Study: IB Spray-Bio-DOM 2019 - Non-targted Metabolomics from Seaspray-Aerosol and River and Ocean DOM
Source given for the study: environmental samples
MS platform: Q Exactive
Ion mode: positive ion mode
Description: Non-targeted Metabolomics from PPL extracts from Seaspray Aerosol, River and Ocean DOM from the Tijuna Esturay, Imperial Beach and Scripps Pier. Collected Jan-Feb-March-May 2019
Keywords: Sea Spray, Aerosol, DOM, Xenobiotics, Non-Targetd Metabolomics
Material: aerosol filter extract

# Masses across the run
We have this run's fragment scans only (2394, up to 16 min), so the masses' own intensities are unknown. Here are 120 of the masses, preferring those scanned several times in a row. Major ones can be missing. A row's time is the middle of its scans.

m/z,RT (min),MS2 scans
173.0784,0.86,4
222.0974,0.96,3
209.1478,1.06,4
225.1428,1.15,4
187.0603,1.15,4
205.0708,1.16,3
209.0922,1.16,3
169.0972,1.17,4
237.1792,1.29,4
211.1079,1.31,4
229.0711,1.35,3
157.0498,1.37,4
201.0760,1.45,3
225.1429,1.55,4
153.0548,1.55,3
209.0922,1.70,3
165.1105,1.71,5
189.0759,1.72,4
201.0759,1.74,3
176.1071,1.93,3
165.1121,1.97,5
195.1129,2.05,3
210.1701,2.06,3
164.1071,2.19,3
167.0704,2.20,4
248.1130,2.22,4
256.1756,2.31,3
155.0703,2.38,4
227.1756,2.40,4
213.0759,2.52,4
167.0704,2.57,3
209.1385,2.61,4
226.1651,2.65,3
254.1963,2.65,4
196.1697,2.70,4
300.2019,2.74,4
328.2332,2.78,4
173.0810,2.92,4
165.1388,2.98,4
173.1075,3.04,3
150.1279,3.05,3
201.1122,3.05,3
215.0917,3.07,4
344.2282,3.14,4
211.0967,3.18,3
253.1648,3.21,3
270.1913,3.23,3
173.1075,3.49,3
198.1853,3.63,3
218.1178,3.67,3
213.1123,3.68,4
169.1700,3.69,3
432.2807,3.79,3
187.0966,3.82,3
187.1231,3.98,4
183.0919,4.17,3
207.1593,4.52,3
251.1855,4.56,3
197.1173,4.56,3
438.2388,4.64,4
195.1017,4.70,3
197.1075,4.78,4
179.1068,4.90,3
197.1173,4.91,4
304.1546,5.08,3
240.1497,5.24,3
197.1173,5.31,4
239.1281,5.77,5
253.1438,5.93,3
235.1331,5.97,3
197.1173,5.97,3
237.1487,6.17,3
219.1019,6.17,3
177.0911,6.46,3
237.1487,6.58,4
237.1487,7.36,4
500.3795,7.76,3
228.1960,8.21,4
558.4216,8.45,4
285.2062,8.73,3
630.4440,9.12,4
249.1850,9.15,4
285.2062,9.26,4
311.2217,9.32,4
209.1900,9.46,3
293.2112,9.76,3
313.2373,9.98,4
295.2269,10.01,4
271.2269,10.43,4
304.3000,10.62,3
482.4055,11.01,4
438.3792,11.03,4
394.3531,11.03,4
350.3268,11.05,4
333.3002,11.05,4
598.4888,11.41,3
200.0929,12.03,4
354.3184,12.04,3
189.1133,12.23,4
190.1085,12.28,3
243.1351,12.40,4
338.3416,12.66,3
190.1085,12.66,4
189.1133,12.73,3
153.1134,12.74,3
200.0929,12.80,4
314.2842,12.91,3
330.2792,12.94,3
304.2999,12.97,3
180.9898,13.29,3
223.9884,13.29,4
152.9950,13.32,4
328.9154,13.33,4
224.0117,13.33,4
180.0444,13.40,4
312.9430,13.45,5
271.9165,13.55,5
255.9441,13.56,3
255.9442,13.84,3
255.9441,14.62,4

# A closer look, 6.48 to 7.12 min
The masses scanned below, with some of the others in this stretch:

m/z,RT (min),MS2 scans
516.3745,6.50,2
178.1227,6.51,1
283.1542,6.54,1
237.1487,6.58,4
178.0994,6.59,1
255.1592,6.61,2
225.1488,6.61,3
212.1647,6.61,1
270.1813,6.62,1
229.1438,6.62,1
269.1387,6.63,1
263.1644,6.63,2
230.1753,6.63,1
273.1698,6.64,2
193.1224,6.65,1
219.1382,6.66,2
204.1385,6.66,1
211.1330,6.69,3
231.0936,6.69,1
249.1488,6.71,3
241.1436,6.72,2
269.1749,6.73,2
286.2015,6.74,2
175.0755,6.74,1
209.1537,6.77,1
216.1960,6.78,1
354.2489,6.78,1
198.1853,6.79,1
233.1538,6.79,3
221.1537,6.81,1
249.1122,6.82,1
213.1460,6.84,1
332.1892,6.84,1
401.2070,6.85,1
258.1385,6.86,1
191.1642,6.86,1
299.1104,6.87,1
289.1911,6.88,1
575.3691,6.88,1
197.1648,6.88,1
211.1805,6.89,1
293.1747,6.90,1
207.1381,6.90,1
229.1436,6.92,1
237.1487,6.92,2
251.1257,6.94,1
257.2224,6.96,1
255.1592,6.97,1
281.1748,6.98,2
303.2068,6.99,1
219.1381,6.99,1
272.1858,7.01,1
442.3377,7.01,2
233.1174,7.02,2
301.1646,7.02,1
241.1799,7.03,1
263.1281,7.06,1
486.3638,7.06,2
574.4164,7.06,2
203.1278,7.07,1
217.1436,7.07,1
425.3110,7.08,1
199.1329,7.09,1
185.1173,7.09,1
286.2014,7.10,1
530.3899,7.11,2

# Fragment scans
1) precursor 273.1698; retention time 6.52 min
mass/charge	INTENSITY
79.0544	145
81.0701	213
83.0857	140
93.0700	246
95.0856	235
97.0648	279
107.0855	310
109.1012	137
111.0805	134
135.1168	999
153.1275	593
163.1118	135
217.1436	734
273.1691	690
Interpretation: C14H25O5+; most likely C14H24O5 as [M+H]+. No structure assigned. (p = 0.84).
Peak formulas, by exact mass:
- m/z 273.1691 precursor
- m/z 217.1436 C11H21O4+ loss of C3H4O
- m/z 163.1118 C11H15O+
- m/z 153.1275 C10H17O+ loss of C4H8O4
- m/z 135.1168 C10H15+ loss of C4H10O5
- m/z 111.0805 C7H11O+ loss of C7H14O4
- m/z 109.1012 C8H13+ loss of C6H12O5
- m/z 107.0855 C8H11+ loss of C6H14O5
- m/z 97.0648 C6H9O+ loss of C8H16O4
- m/z 95.0856 C7H11+ loss of C7H14O5
- m/z 93.0700 C7H9+ loss of C7H16O5
- m/z 83.0857 C6H11+ loss of C8H14O5
- m/z 81.0701 C6H9+ loss of C8H16O5
- m/z 79.0544 C6H7+ loss of C8H18O5

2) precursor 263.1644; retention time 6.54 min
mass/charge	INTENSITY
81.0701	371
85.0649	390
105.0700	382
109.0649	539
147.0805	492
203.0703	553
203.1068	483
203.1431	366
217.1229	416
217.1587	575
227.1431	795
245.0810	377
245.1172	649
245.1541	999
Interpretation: Precursor loses H2O to 245.1541, 2 H2O to 227.1431, CH2O2 to 217.1587, C2H6O to 217.1229. Small ions: 109.0649 C7H9O+, 105.0700 C8H9+, 85.0649 C5H9O+, 81.0701 C6H9+.

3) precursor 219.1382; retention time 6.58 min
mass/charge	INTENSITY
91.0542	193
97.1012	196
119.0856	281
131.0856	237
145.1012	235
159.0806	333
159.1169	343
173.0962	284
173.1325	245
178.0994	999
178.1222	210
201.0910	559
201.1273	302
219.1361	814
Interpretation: Precursor loses H2O to 201.1273, CH2O2 to 173.1325, C2H6O to 173.0962, C2H4O2 to 159.1169. Small ions: 173.1325 C13H17+, 159.1169 C12H15+, 145.1012 C11H13+, 131.0856 C10H11+, 119.0856 C9H11+, 97.1012 C7H13+, 91.0542 C7H7+.

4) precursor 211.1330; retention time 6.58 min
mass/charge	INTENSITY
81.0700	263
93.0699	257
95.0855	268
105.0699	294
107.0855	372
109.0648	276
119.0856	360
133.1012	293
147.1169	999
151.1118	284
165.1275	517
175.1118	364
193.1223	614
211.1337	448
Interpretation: The ion is C12H19O3+. (p = 1.00).
Peak formulas, by exact mass:
- m/z 211.1337 precursor
- m/z 193.1223 C12H17O2+ loss of H2O
- m/z 175.1118 C12H15O+ loss of 2 H2O
- m/z 165.1275 C11H17O+ loss of CH2O2
- m/z 151.1118 C10H15O+ loss of C2H4O2
- m/z 147.1169 C11H15+ loss of CH2O2 + H2O
- m/z 119.0856 C9H11+ loss of C3H8O3
- m/z 109.0648 C7H9O+ loss of C5H10O2
- m/z 107.0855 C8H11+ loss of C4H8O3
- m/z 105.0699 C8H9+ loss of C4H10O3
- m/z 95.0855 C7H11+ loss of C5H8O3
- m/z 93.0699 C7H9+ loss of C5H10O3
- m/z 81.0700 C6H9+ loss of C6H10O3

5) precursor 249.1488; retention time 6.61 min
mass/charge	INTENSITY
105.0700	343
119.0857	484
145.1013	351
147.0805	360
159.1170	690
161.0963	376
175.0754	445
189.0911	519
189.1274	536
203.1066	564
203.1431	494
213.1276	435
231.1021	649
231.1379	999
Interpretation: Precursor loses H2O to 231.1379, CH2O2 to 203.1431, C2H6O to 203.1066, C2H4O2 to 189.1274. Small ions: 159.1170 C12H15+, 145.1013 C11H13+, 119.0857 C9H11+, 105.0700 C8H9+.

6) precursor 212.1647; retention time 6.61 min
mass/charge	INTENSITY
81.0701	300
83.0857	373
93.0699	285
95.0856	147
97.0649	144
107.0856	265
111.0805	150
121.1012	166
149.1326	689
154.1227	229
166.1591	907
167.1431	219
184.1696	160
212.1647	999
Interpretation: The ion is C12H22NO2+. (p = 1.00).
Peak formulas, by exact mass:
- m/z 212.1647 precursor
- m/z 184.1696 C11H22NO+ loss of CO
- m/z 167.1431 C11H19O+ loss of CH3NO
- m/z 166.1591 C11H20N+ loss of CH2O2
- m/z 154.1227 C9H16NO+ loss of C3H6O
- m/z 149.1326 C11H17+ loss of CH5NO2
- m/z 111.0805 C7H11O+ loss of C5H11NO
- m/z 107.0856 C8H11+ loss of C4H11NO2
- m/z 97.0649 C6H9O+ loss of C6H13NO
- m/z 95.0856 C7H11+ loss of C5H11NO2
- m/z 93.0699 C7H9+ loss of C5H13NO2
- m/z 83.0857 C6H11+ loss of C6H11NO2
- m/z 81.0701 C6H9+ loss of C6H13NO2

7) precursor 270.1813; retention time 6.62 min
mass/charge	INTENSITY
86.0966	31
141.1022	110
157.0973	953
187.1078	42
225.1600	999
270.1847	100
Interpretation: C13H24N3O3+; most likely C13H23N3O3 as [M+H]+. No structure assigned. (p = 0.87).
Peak formulas, by exact mass:
- m/z 225.1600 C12H21N2O2+ loss of CH3NO
- m/z 187.1078 C8H15N2O3+ loss of C5H9N
- m/z 157.0973 C7H13N2O2+ loss of C6H11NO
- m/z 141.1022 C7H13N2O+ loss of C6H11NO2

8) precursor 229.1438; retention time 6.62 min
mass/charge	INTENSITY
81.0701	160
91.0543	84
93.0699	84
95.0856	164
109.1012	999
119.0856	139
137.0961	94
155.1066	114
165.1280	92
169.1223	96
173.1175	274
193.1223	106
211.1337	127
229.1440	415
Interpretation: C12H21O4+; most likely C12H20O4 as [M+H]+. No structure assigned. (p = 0.87).
Peak formulas, by exact mass:
- m/z 229.1440 precursor
- m/z 211.1337 C12H19O3+ loss of H2O
- m/z 193.1223 C12H17O2+ loss of 2 H2O
- m/z 173.1175 C9H17O3+ loss of C3H4O
- m/z 169.1223 C10H17O2+ loss of C2H4O2
- m/z 165.1280 C11H17O+ loss of CH2O2 + H2O
- m/z 155.1066 C9H15O2+ loss of C3H6O2
- m/z 137.0961 C9H13O+ loss of C3H8O3
- m/z 119.0856 C9H11+
- m/z 109.1012 C8H13+ loss of C4H8O4
- m/z 95.0856 C7H11+ loss of C5H10O4
- m/z 93.0699 C7H9+ loss of C5H12O4
- m/z 91.0543 C7H7+
- m/z 81.0701 C6H9+ loss of C6H12O4

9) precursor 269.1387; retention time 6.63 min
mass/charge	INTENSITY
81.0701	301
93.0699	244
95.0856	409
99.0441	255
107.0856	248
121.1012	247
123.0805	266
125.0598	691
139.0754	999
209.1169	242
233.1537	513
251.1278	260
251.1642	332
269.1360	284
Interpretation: The ion is C14H21O5+. (p = 0.99).
Peak formulas, by exact mass:
- m/z 269.1360 precursor
- m/z 251.1278 C14H19O4+ loss of H2O
- m/z 209.1169 C12H17O3+ loss of C2H4O2
- m/z 139.0754 C8H11O2+ loss of C6H10O3
- m/z 125.0598 C7H9O2+ loss of C7H12O3
- m/z 107.0856 C8H11+ loss of C6H10O5
- m/z 99.0441 C5H7O2+ loss of C9H14O3
- m/z 95.0856 C7H11+ loss of C7H10O5
- m/z 93.0699 C7H9+ loss of C7H12O5
- m/z 81.0701 C6H9+ loss of C8H12O5

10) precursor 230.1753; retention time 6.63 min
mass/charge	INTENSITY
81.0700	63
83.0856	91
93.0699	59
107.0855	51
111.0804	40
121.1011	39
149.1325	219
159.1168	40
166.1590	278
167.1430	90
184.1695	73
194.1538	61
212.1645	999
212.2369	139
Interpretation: C12H24NO3+; most likely C12H23NO3 as [M+H]+. No structure assigned. (p = 0.98). Class: Fatty Acyls.
Peak formulas, by exact mass:
- m/z 212.1645 C12H22NO2+ loss of H2O
- m/z 194.1538 C12H20NO+ loss of 2 H2O
- m/z 184.1695 C11H22NO+ loss of CH2O2
- m/z 167.1430 C11H19O+ loss of CH5NO2
- m/z 166.1590 C11H20N+ loss of CH2O2 + H2O
- m/z 149.1325 C11H17+
- m/z 107.0855 C8H11+
- m/z 93.0699 C7H9+
- m/z 83.0856 C6H11+ loss of C6H13NO3
- m/z 81.0700 C6H9+ loss of C6H15NO3
Possible structures for C12H23NO3 [M+H]+ (probability):
- 0.21 12-amino-12-oxododecanoic acid, NC(=O)CCCCCCCCCCC(=O)O (in silico)
- 0.79 other

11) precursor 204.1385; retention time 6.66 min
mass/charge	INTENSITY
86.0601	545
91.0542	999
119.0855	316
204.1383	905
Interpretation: The ion is C13H18NO+. (p = 1.00).
Peak formulas, by exact mass:
- m/z 204.1383 precursor
- m/z 119.0855 C9H11+ loss of C4H7NO
- m/z 91.0542 C7H7+ loss of C6H11NO
- m/z 86.0601 C4H8NO+ loss of C9H10
Possible structures for C13H19NO2 [M+H-H2O]+ (probability):
- 0.11 4-(1-phenylpropan-2-ylamino)butanoic acid, CC(Cc1ccccc1)NCCCC(=O)O (in silico)
- 0.89 other

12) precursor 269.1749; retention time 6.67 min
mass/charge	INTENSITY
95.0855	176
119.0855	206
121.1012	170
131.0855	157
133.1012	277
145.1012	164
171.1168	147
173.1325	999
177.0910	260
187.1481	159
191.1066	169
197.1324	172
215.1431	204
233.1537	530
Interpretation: C15H25O4+; most likely C15H24O4 as [M+H]+. No structure assigned. (p = 0.96).
Peak formulas, by exact mass:
- m/z 233.1537 C15H21O2+ loss of 2 H2O
- m/z 215.1431 C15H19O+ loss of 3 H2O
- m/z 197.1324 C15H17+
- m/z 191.1066 C12H15O2+
- m/z 187.1481 C14H19+
- m/z 173.1325 C13H17+
- m/z 171.1168 C13H15+
- m/z 145.1012 C11H13+
- m/z 131.0855 C10H11+
- m/z 119.0855 C9H11+ loss of C6H14O4
- m/z 95.0855 C7H11+ loss of C8H14O4

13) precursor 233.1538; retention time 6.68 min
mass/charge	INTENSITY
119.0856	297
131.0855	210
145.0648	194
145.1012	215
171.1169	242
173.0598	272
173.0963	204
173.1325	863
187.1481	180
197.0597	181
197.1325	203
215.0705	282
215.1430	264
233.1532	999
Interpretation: The ion is C15H21O2+. (p = 1.00).
Peak formulas, by exact mass:
- m/z 233.1532 precursor
- m/z 215.1430 C15H19O+ loss of H2O
- m/z 197.1325 C15H17+ loss of 2 H2O
- m/z 187.1481 C14H19+ loss of CH2O2
- m/z 173.1325 C13H17+ loss of C2H4O2
- m/z 173.0963 C12H13O+ loss of C3H8O
- m/z 171.1169 C13H15+ loss of C2H6O2
- m/z 145.1012 C11H13+ loss of C4H8O2
- m/z 145.0648 C10H9O+ loss of C5H12O
- m/z 131.0855 C10H11+ loss of C5H10O2
- m/z 119.0856 C9H11+ loss of C6H10O2

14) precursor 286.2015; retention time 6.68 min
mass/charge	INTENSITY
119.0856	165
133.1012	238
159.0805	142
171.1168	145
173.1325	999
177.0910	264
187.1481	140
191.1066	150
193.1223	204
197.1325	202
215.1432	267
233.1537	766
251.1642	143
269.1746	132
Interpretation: Appears at about the same time as scan 12, and together they fit one molecule, C15H24O4, as [M+H]+ there and [M+NH4]+ here. So this ion is probably C15H28NO4+.
Peak formulas, by exact mass:
- m/z 269.1746 C15H25O4+ loss of NH3
- m/z 251.1642 C15H23O3+ loss of H2O + NH3
- m/z 233.1537 C15H21O2+ loss of 2 H2O + NH3
- m/z 215.1432 C15H19O+
- m/z 197.1325 C15H17+
- m/z 193.1223 C12H17O2+
- m/z 191.1066 C12H15O2+
- m/z 187.1481 C14H19+
- m/z 173.1325 C13H17+
- m/z 171.1168 C13H15+
- m/z 119.0856 C9H11+

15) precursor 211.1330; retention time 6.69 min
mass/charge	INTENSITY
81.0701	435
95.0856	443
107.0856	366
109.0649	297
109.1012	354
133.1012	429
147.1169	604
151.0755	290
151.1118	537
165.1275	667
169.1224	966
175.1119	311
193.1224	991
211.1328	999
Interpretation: C12H19O3+; most likely C12H18O3 as [M+H]+. No structure assigned. (p = 0.77).
Peak formulas, by exact mass:
- m/z 211.1328 precursor
- m/z 193.1224 C12H17O2+ loss of H2O
- m/z 175.1119 C12H15O+ loss of 2 H2O
- m/z 169.1224 C10H17O2+ loss of C2H2O
- m/z 165.1275 C11H17O+ loss of CH2O2
- m/z 151.1118 C10H15O+ loss of C2H4O2
- m/z 151.0755 C9H11O2+ loss of C3H8O
- m/z 147.1169 C11H15+ loss of CH2O2 + H2O
- m/z 109.1012 C8H13+ loss of C4H6O3
- m/z 109.0649 C7H9O+ loss of C5H10O2
- m/z 107.0856 C8H11+ loss of C4H8O3
- m/z 95.0856 C7H11+ loss of C5H8O3
- m/z 81.0701 C6H9+ loss of C6H10O3

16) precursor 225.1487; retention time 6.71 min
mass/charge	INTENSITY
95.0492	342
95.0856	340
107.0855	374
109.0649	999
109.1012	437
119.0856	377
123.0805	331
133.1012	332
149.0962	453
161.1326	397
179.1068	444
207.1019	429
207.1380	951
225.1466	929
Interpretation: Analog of Walleminone (C=C1CC(O)C(O)C(C)C(=O)CC2C1CC2(C)C); mass difference -28.0313, -C2H4. So [M+H]+ of C13H20O3. The link is tentative.
Peak formulas, by exact mass:
- m/z 225.1466 precursor
- m/z 207.1380 C13H19O2+ loss of H2O
- m/z 179.1068 C11H15O2+ loss of C2H6O
- m/z 161.1326 C12H17+ loss of CH2O2 + H2O
- m/z 149.0962 C10H13O+ loss of C3H8O2
- m/z 119.0856 C9H11+ loss of C4H10O3
- m/z 109.1012 C8H13+ loss of C5H8O3
- m/z 109.0649 C7H9O+ loss of C6H12O2
- m/z 107.0855 C8H11+ loss of C5H10O3
- m/z 95.0856 C7H11+ loss of C6H10O3
- m/z 95.0492 C6H7O+ loss of C7H14O2

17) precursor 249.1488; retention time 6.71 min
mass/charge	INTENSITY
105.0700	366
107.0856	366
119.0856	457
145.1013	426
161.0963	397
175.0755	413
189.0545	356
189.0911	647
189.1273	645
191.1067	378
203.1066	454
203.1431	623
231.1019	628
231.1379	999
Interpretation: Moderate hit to parthenolide, C=C1C(=O)OC2C1CCC(C)=CCCC1(C)OC21; C15H20O3 as [M+H]+. The formula is firmer than the structure. Ambiguous: Damsin (C=C1C(=O)OC2C1CCC(C)C1CCC(=O)C12C) fits too. Belongs to Prenol lipids.
Peak formulas, by exact mass:
- m/z 231.1379 C15H19O2+ loss of H2O
- m/z 203.1431 C14H19O+ loss of CH2O2
- m/z 203.1066 C13H15O2+ loss of C2H6O
- m/z 191.1067 C12H15O2+ loss of C3H6O
- m/z 189.1273 C13H17O+ loss of C2H4O2
- m/z 189.0911 C12H13O2+ loss of C3H8O
- m/z 175.0755 C11H11O2+ loss of C4H10O
- m/z 161.0963 C11H13O+ loss of C4H8O2
- m/z 145.1013 C11H13+ loss of C4H8O3
- m/z 119.0856 C9H11+ loss of C6H10O3
- m/z 107.0856 C8H11+ loss of C7H10O3
- m/z 105.0700 C8H9+ loss of C7H12O3

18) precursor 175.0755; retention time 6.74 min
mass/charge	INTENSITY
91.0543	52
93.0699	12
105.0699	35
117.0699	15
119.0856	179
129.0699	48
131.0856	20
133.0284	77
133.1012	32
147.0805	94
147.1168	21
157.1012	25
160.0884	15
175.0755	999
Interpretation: The ion is C11H11O2+. (p = 0.99).
Peak formulas, by exact mass:
- m/z 175.0755 precursor
- m/z 147.0805 C10H11O+ loss of CO
- m/z 133.0284 C8H5O2+ loss of C3H6
- m/z 131.0856 C10H11+ loss of CO2
- m/z 129.0699 C10H9+ loss of CH2O2
- m/z 119.0856 C9H11+ loss of C2O2
- m/z 117.0699 C9H9+ loss of C2H2O2
- m/z 105.0699 C8H9+ loss of C3H2O2
- m/z 93.0699 C7H9+ loss of C4H2O2
- m/z 91.0543 C7H7+ loss of C4H4O2

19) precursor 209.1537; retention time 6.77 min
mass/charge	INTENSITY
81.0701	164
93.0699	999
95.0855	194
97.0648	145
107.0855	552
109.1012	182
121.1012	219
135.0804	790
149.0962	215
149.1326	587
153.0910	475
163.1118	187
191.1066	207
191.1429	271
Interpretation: The ion is C13H21O2+. (p = 1.00).
Peak formulas, by exact mass:
- m/z 191.1429 C13H19O+ loss of H2O
- m/z 163.1118 C11H15O+ loss of C2H6O
- m/z 153.0910 C9H13O2+ loss of C4H8
- m/z 149.1326 C11H17+ loss of C2H4O2
- m/z 149.0962 C10H13O+ loss of C3H8O
- m/z 135.0804 C9H11O+ loss of C4H10O
- m/z 109.1012 C8H13+ loss of C5H8O2
- m/z 107.0855 C8H11+ loss of C5H10O2
- m/z 97.0648 C6H9O+ loss of C7H12O
- m/z 95.0855 C7H11+ loss of C6H10O2
- m/z 93.0699 C7H9+ loss of C6H12O2
- m/z 81.0701 C6H9+ loss of C7H12O2

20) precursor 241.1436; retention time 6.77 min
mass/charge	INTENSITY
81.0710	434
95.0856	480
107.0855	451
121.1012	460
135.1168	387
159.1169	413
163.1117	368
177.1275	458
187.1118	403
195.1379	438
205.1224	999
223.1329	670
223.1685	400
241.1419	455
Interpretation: C13H21O4+; most likely C13H20O4 as [M+H]+. No structure assigned. (p = 0.91).
Peak formulas, by exact mass:
- m/z 241.1419 precursor
- m/z 223.1329 C13H19O3+ loss of H2O
- m/z 205.1224 C13H17O2+ loss of 2 H2O
- m/z 195.1379 C12H19O2+ loss of CH2O2
- m/z 187.1118 C13H15O+ loss of 3 H2O
- m/z 177.1275 C12H17O+ loss of CH2O2 + H2O
- m/z 163.1117 C11H15O+ loss of C2H6O3
- m/z 159.1169 C12H15+
- m/z 135.1168 C10H15+ loss of C3H6O4
- m/z 107.0855 C8H11+ loss of C5H10O4
- m/z 95.0856 C7H11+ loss of C6H10O4

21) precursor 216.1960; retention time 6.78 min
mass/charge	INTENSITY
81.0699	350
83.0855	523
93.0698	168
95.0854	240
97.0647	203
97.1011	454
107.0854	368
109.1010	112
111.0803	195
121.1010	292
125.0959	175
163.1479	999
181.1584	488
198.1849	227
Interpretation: The ion is C12H26NO2+. (p = 1.00).
Peak formulas, by exact mass:
- m/z 198.1849 C12H24NO+ loss of H2O
- m/z 181.1584 C12H21O+ loss of H2O + NH3
- m/z 163.1479 C12H19+ loss of 2 H2O + NH3
- m/z 111.0803 C7H11O+
- m/z 109.1010 C8H13+
- m/z 107.0854 C8H11+
- m/z 97.1011 C7H13+ loss of C5H13NO2
- m/z 97.0647 C6H9O+
- m/z 95.0854 C7H11+
- m/z 93.0698 C7H9+
- m/z 83.0855 C6H11+ loss of C6H15NO2
- m/z 81.0699 C6H9+

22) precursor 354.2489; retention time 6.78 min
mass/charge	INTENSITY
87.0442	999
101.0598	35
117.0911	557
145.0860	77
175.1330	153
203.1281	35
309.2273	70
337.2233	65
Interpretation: C16H36NO7+; most likely C16H32O7 as [M+NH4]+. No structure assigned. (p = 0.97).
Peak formulas, by exact mass:
- m/z 309.2273 C15H33O6+ loss of CH3NO
- m/z 175.1330 C9H19O3+ loss of C7H17NO4
- m/z 145.0860 C7H13O3+
- m/z 117.0911 C6H13O2+
- m/z 87.0442 C4H7O2+
Possible structures for C16H32O7 [M+NH4]+ (probability):
- 0.08 CC(O)COC(C)COC(C)COC(C)COC(C)COC=O (in silico)
- 0.06 O=COCCCOCCCOCCCOCCCOCCCO (in silico)
- 0.86 other

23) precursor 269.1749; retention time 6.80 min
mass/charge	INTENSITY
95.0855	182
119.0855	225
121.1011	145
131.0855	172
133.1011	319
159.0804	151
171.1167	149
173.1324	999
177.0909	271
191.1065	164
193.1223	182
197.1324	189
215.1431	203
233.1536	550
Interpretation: C15H25O4+; most likely C15H24O4 as [M+H]+. No structure assigned. (p = 0.96).
Peak formulas, by exact mass:
- m/z 233.1536 C15H21O2+ loss of 2 H2O
- m/z 215.1431 C15H19O+ loss of 3 H2O
- m/z 197.1324 C15H17+
- m/z 193.1223 C12H17O2+ loss of C3H8O2
- m/z 191.1065 C12H15O2+
- m/z 173.1324 C13H17+
- m/z 171.1167 C13H15+
- m/z 131.0855 C10H11+
- m/z 119.0855 C9H11+ loss of C6H14O4
- m/z 95.0855 C7H11+ loss of C8H14O4

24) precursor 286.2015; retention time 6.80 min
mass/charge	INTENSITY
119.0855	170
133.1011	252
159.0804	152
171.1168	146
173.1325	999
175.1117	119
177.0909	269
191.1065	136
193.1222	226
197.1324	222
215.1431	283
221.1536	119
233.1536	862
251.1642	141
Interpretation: Comes out with scan 12, and together they fit one molecule, C15H24O4, as [M+H]+ there and [M+NH4]+ here. That would make the ion C15H28NO4+.
Peak formulas, by exact mass:
- m/z 251.1642 C15H23O3+ loss of H2O + NH3
- m/z 233.1536 C15H21O2+ loss of 2 H2O + NH3
- m/z 221.1536 C14H21O2+
- m/z 215.1431 C15H19O+
- m/z 197.1324 C15H17+
- m/z 193.1222 C12H17O2+
- m/z 191.1065 C12H15O2+
- m/z 175.1117 C12H15O+
- m/z 173.1325 C13H17+
- m/z 171.1168 C13H15+
- m/z 119.0855 C9H11+

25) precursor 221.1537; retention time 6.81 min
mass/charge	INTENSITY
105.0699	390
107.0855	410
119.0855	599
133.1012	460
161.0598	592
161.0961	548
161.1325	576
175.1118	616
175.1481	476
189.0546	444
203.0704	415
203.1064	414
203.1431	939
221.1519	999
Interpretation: Precursor loses H2O to 203.1431, CH2O2 to 175.1481, C2H6O to 175.1118, C2H4O2 to 161.1325. Candidate ion formulas, none certain: C14H21O2+ 0.93. Under C14H21O2+: fragment formulas: 203.1431 C14H19O+, 175.1481 C13H19+, 175.1118 C12H15O+, 161.1325 C12H17+, 161.0961 C11H13O+, 119.0855 C9H11+, 107.0855 C8H11+, 105.0699 C8H9+.

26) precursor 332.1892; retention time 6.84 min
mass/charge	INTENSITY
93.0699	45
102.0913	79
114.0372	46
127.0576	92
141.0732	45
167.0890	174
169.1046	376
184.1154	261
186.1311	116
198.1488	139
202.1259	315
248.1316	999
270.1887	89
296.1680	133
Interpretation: C16H30NO4S+; most likely C16H29NO4S as [M+H]+. No structure assigned. (p = 0.91).
Peak formulas, by exact mass:
- m/z 296.1680 C16H26NO2S+ loss of 2 H2O
- m/z 270.1887 C15H28NOS+ loss of CH2O3
- m/z 248.1316 C11H22NO3S+ loss of C5H8O
- m/z 202.1259 C10H20NOS+ loss of C6H10O3
- m/z 198.1488 C11H20NO2+ loss of C5H10O2S
- m/z 186.1311 C10H20NS+ loss of C6H10O4
- m/z 184.1154 C10H18NS+ loss of C6H12O4
- m/z 169.1046 C10H17S+ loss of C6H13NO4
- m/z 167.0890 C10H15S+ loss of C6H15NO4
- m/z 141.0732 C8H13S+ loss of C8H17NO4
- m/z 127.0576 C7H11S+
- m/z 114.0372 C5H8NS+
- m/z 102.0913 C5H12NO+
- m/z 93.0699 C7H9+

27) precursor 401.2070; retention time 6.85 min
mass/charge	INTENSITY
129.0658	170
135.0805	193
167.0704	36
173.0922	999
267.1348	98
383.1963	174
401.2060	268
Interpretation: C22H29N2O5+; most likely C22H28N2O5 as [M+H]+. No structure assigned. (p = 0.97). Class: Benzene and substituted derivatives.
Peak formulas, by exact mass:
- m/z 401.2060 precursor
- m/z 383.1963 C22H27N2O4+ loss of H2O
- m/z 267.1348 C13H19N2O4+ loss of C9H10O
- m/z 173.0922 C7H13N2O3+
- m/z 135.0805 C9H11O+
- m/z 129.0658 C5H9N2O2+

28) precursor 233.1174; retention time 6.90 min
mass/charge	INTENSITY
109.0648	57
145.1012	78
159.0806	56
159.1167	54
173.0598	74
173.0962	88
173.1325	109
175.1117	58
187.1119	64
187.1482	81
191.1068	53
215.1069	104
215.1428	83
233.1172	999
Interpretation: The ion is C14H17O3+. (p = 0.99).
Peak formulas, by exact mass:
- m/z 233.1172 precursor
- m/z 215.1069 C14H15O2+ loss of H2O
- m/z 191.1068 C12H15O2+ loss of C2H2O
- m/z 187.1119 C13H15O+ loss of CH2O2
- m/z 175.1117 C12H15O+ loss of C2H2O2
- m/z 173.0962 C12H13O+ loss of C2H4O2
- m/z 173.0598 C11H9O2+ loss of C3H8O
- m/z 159.1167 C12H15+ loss of C2H2O3
- m/z 159.0806 C11H11O+ loss of C3H6O2
- m/z 145.1012 C11H13+ loss of C3H4O3
- m/z 109.0648 C7H9O+ loss of C7H8O2

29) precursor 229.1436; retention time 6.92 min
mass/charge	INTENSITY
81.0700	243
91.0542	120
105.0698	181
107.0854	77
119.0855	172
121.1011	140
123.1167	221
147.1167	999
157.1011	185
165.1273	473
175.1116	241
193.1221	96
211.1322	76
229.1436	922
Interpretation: Level 3: C12H20O4 | [M+H]+ | FA 12:2;O2 or isomer. The places of the oxygens and of any double bond are not determined. (fatty acid).
Peak formulas, by exact mass:
- m/z 229.1436 precursor
- m/z 193.1221 C12H17O2+ loss of 2 H2O
- m/z 175.1116 C12H15O+ loss of 3 H2O
- m/z 165.1273 C11H17O+ loss of CH2O2 + H2O
- m/z 157.1011 C12H13+
- m/z 147.1167 C11H15+
- m/z 123.1167 C9H15+ loss of C3H6O4
- m/z 119.0855 C9H11+
- m/z 107.0854 C8H11+ loss of C4H10O4
- m/z 105.0698 C8H9+
- m/z 91.0542 C7H7+
- m/z 81.0700 C6H9+ loss of C6H12O4

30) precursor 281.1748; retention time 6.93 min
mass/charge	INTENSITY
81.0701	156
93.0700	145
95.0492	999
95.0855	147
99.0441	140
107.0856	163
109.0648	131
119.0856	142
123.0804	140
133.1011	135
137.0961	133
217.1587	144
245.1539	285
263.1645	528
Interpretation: The ion is C16H25O4+. (p = 0.99).
Peak formulas, by exact mass:
- m/z 263.1645 C16H23O3+ loss of H2O
- m/z 245.1539 C16H21O2+ loss of 2 H2O
- m/z 217.1587 C15H21O+ loss of CH2O2 + H2O
- m/z 137.0961 C9H13O+ loss of C7H12O3
- m/z 119.0856 C9H11+ loss of C7H14O4
- m/z 109.0648 C7H9O+ loss of C9H16O3
- m/z 107.0856 C8H11+ loss of C8H14O4
- m/z 99.0441 C5H7O2+ loss of C11H18O2
- m/z 95.0855 C7H11+ loss of C9H14O4
- m/z 95.0492 C6H7O+ loss of C10H18O3
- m/z 93.0700 C7H9+ loss of C9H16O4
- m/z 81.0701 C6H9+

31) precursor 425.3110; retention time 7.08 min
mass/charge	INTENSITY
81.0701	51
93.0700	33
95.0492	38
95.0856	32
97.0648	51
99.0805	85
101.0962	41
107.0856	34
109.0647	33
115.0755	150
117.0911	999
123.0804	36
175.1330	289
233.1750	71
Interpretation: Likely PPG (7), CC(O)COC(C)COC(C)COC(C)COC(C)COC(C)COC(C)CO or a close isomer (C21H44O8, [M+H]+). (p = 0.76). Class: Organooxygen compounds.
Peak formulas, by exact mass:
- m/z 233.1750 C12H25O4+ loss of C9H20O4
- m/z 175.1330 C9H19O3+
- m/z 117.0911 C6H13O2+
- m/z 115.0755 C6H11O2+
- m/z 101.0962 C6H13O+
- m/z 99.0805 C6H11O+
- m/z 97.0648 C6H9O+
- m/z 81.0701 C6H9+
Possible structures for C21H44O8 [M+H]+ (probability):
- 0.33 PPG (7), CC(O)COC(C)COC(C)COC(C)COC(C)COC(C)COC(C)CO
- 0.05 OCCCOCCCOCCCOCCCOCCCOCCCOCCCO
- 0.04 CC(O)COCC(C)OCC(C)OCC(C)OCC(C)OCC(C)OCC(C)O
- 0.58 other

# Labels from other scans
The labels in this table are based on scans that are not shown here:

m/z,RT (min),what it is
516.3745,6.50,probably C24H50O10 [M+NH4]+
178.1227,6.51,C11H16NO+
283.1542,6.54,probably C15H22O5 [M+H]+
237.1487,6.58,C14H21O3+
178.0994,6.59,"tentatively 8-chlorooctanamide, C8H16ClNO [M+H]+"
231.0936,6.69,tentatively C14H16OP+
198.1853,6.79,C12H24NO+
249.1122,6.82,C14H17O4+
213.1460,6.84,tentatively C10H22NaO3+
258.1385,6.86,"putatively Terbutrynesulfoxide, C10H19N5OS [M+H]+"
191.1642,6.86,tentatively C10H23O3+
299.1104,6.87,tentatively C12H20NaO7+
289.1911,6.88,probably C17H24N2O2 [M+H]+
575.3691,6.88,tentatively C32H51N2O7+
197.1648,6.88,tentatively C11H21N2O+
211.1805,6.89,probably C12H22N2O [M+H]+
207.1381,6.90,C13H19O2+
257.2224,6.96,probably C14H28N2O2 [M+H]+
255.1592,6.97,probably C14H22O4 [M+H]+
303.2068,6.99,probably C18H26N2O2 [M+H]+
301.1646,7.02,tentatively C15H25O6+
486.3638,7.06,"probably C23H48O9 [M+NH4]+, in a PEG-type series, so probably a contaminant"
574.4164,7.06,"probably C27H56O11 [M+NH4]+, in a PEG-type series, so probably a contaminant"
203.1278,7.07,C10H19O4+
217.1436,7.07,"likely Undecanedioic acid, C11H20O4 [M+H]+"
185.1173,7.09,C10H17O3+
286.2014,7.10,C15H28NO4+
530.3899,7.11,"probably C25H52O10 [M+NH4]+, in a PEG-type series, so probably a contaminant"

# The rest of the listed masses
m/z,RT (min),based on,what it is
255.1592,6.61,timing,probably [M+H-H2O]+ of the molecule that gives 273.1698 (C14H24O5)
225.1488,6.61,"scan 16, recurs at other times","probably C13H20O3 [M+H]+ (perhaps background, or a peak's tail)"
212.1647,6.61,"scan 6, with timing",probably [M+H-H2O]+ of the molecule that gives 230.1753 (C12H23NO3)
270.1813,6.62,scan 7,probably C13H23N3O3 [M+H]+
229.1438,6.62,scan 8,probably C12H20O4 [M+H]+
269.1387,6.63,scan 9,C14H21O5+
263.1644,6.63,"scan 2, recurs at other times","no label (perhaps background, or a peak's tail)"
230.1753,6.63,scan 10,probably C12H23NO3 [M+H]+
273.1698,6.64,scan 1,probably C14H24O5 [M+H]+
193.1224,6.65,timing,probably [M+H-2H2O]+ of the molecule that gives 229.1438 (C12H20O4)
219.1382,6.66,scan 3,no label
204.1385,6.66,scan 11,C13H18NO+
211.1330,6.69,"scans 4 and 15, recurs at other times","probably C12H18O3 [M+H]+ (perhaps background, or a peak's tail)"
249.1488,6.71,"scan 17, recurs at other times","tentatively parthenolide or an isomer, C15H20O3 [M+H]+ (perhaps background, or a peak's tail)"
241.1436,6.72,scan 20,probably C13H20O4 [M+H]+
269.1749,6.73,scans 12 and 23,probably C15H24O4 [M+H]+
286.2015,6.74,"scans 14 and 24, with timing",probably [M+NH4]+ of the molecule that gives 269.1749 (C15H24O4)
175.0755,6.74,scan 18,C11H11O2+
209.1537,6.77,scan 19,C13H21O2+
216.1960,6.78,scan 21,C12H26NO2+
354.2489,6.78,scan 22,probably C16H32O7 [M+NH4]+
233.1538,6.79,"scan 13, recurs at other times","C15H21O2+ (perhaps background, or a peak's tail)"
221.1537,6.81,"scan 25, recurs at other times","no label (perhaps background, or a peak's tail)"
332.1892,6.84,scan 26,probably C16H29NO4S [M+H]+
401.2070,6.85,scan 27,probably C22H28N2O5 [M+H]+
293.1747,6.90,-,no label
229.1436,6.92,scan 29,"tentatively FA 12:2;O2 or an isomer, C12H20O4 [M+H]+"
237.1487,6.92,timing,probably [M+H-H2O]+ of the molecule that gives 255.1592 (C14H22O4)
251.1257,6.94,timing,probably [M+Na]+ of the molecule that gives 229.1436 (tentatively FA 12:2;O2 or an isomer)
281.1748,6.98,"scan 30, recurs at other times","C16H25O4+ (perhaps background, or a peak's tail)"
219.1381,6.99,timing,probably [M+H-2H2O]+ of the molecule that gives 255.1592 (C14H22O4)
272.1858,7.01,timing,probably [M+NH4]+ of the molecule that gives 255.1592 (C14H22O4)
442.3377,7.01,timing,"probably [M+NH4]+ of the molecule that gives 425.3110 (likely PPG (7) or an isomer), usually a lab contaminant"
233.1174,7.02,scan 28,C14H17O3+
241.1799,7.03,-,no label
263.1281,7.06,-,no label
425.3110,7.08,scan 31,"likely PPG (7) or an isomer, C21H44O8 [M+H]+, usually a lab contaminant"
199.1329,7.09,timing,probably [M+H-H2O]+ of the molecule that gives 217.1436 (likely Undecanedioic acid)

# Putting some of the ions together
- At 6.62 min, 2 masses probably come from one molecule, C12H20O4: 229.1438 [M+H]+ and 193.1224 [M+H-2H2O]+.
- At 6.63 min, 2 masses probably come from one molecule, C12H23NO3: 230.1753 [M+H]+ and 212.1647 [M+H-H2O]+.
- At 6.64 min, 2 masses probably come from one molecule, C14H24O5: 273.1698 [M+H]+ and 255.1592 [M+H-H2O]+.
- At 6.73 min, 2 masses probably come from one molecule, C15H24O4: 269.1749 [M+H]+ and 286.2015 [M+NH4]+.
- At 6.92 min, 2 masses probably come from one molecule, tentatively FA 12:2;O2 or an isomer (C12H20O4): 229.1436 [M+H]+ and 251.1257 [M+Na]+.
- At 6.97 min, 4 masses probably come from one molecule, C14H22O4: 255.1592 [M+H]+, 272.1858 [M+NH4]+, 237.1487 [M+H-H2O]+ and 219.1381 [M+H-2H2O]+.
- At 7.07 min, 2 masses probably come from one molecule, likely Undecanedioic acid (C11H20O4): 217.1436 [M+H]+ and 199.1329 [M+H-H2O]+.
- At 7.08 min, 2 masses probably come from one molecule, likely PPG (7) or an isomer (C21H44O8), usually a lab contaminant: 425.3110 [M+H]+ and 442.3377 [M+NH4]+.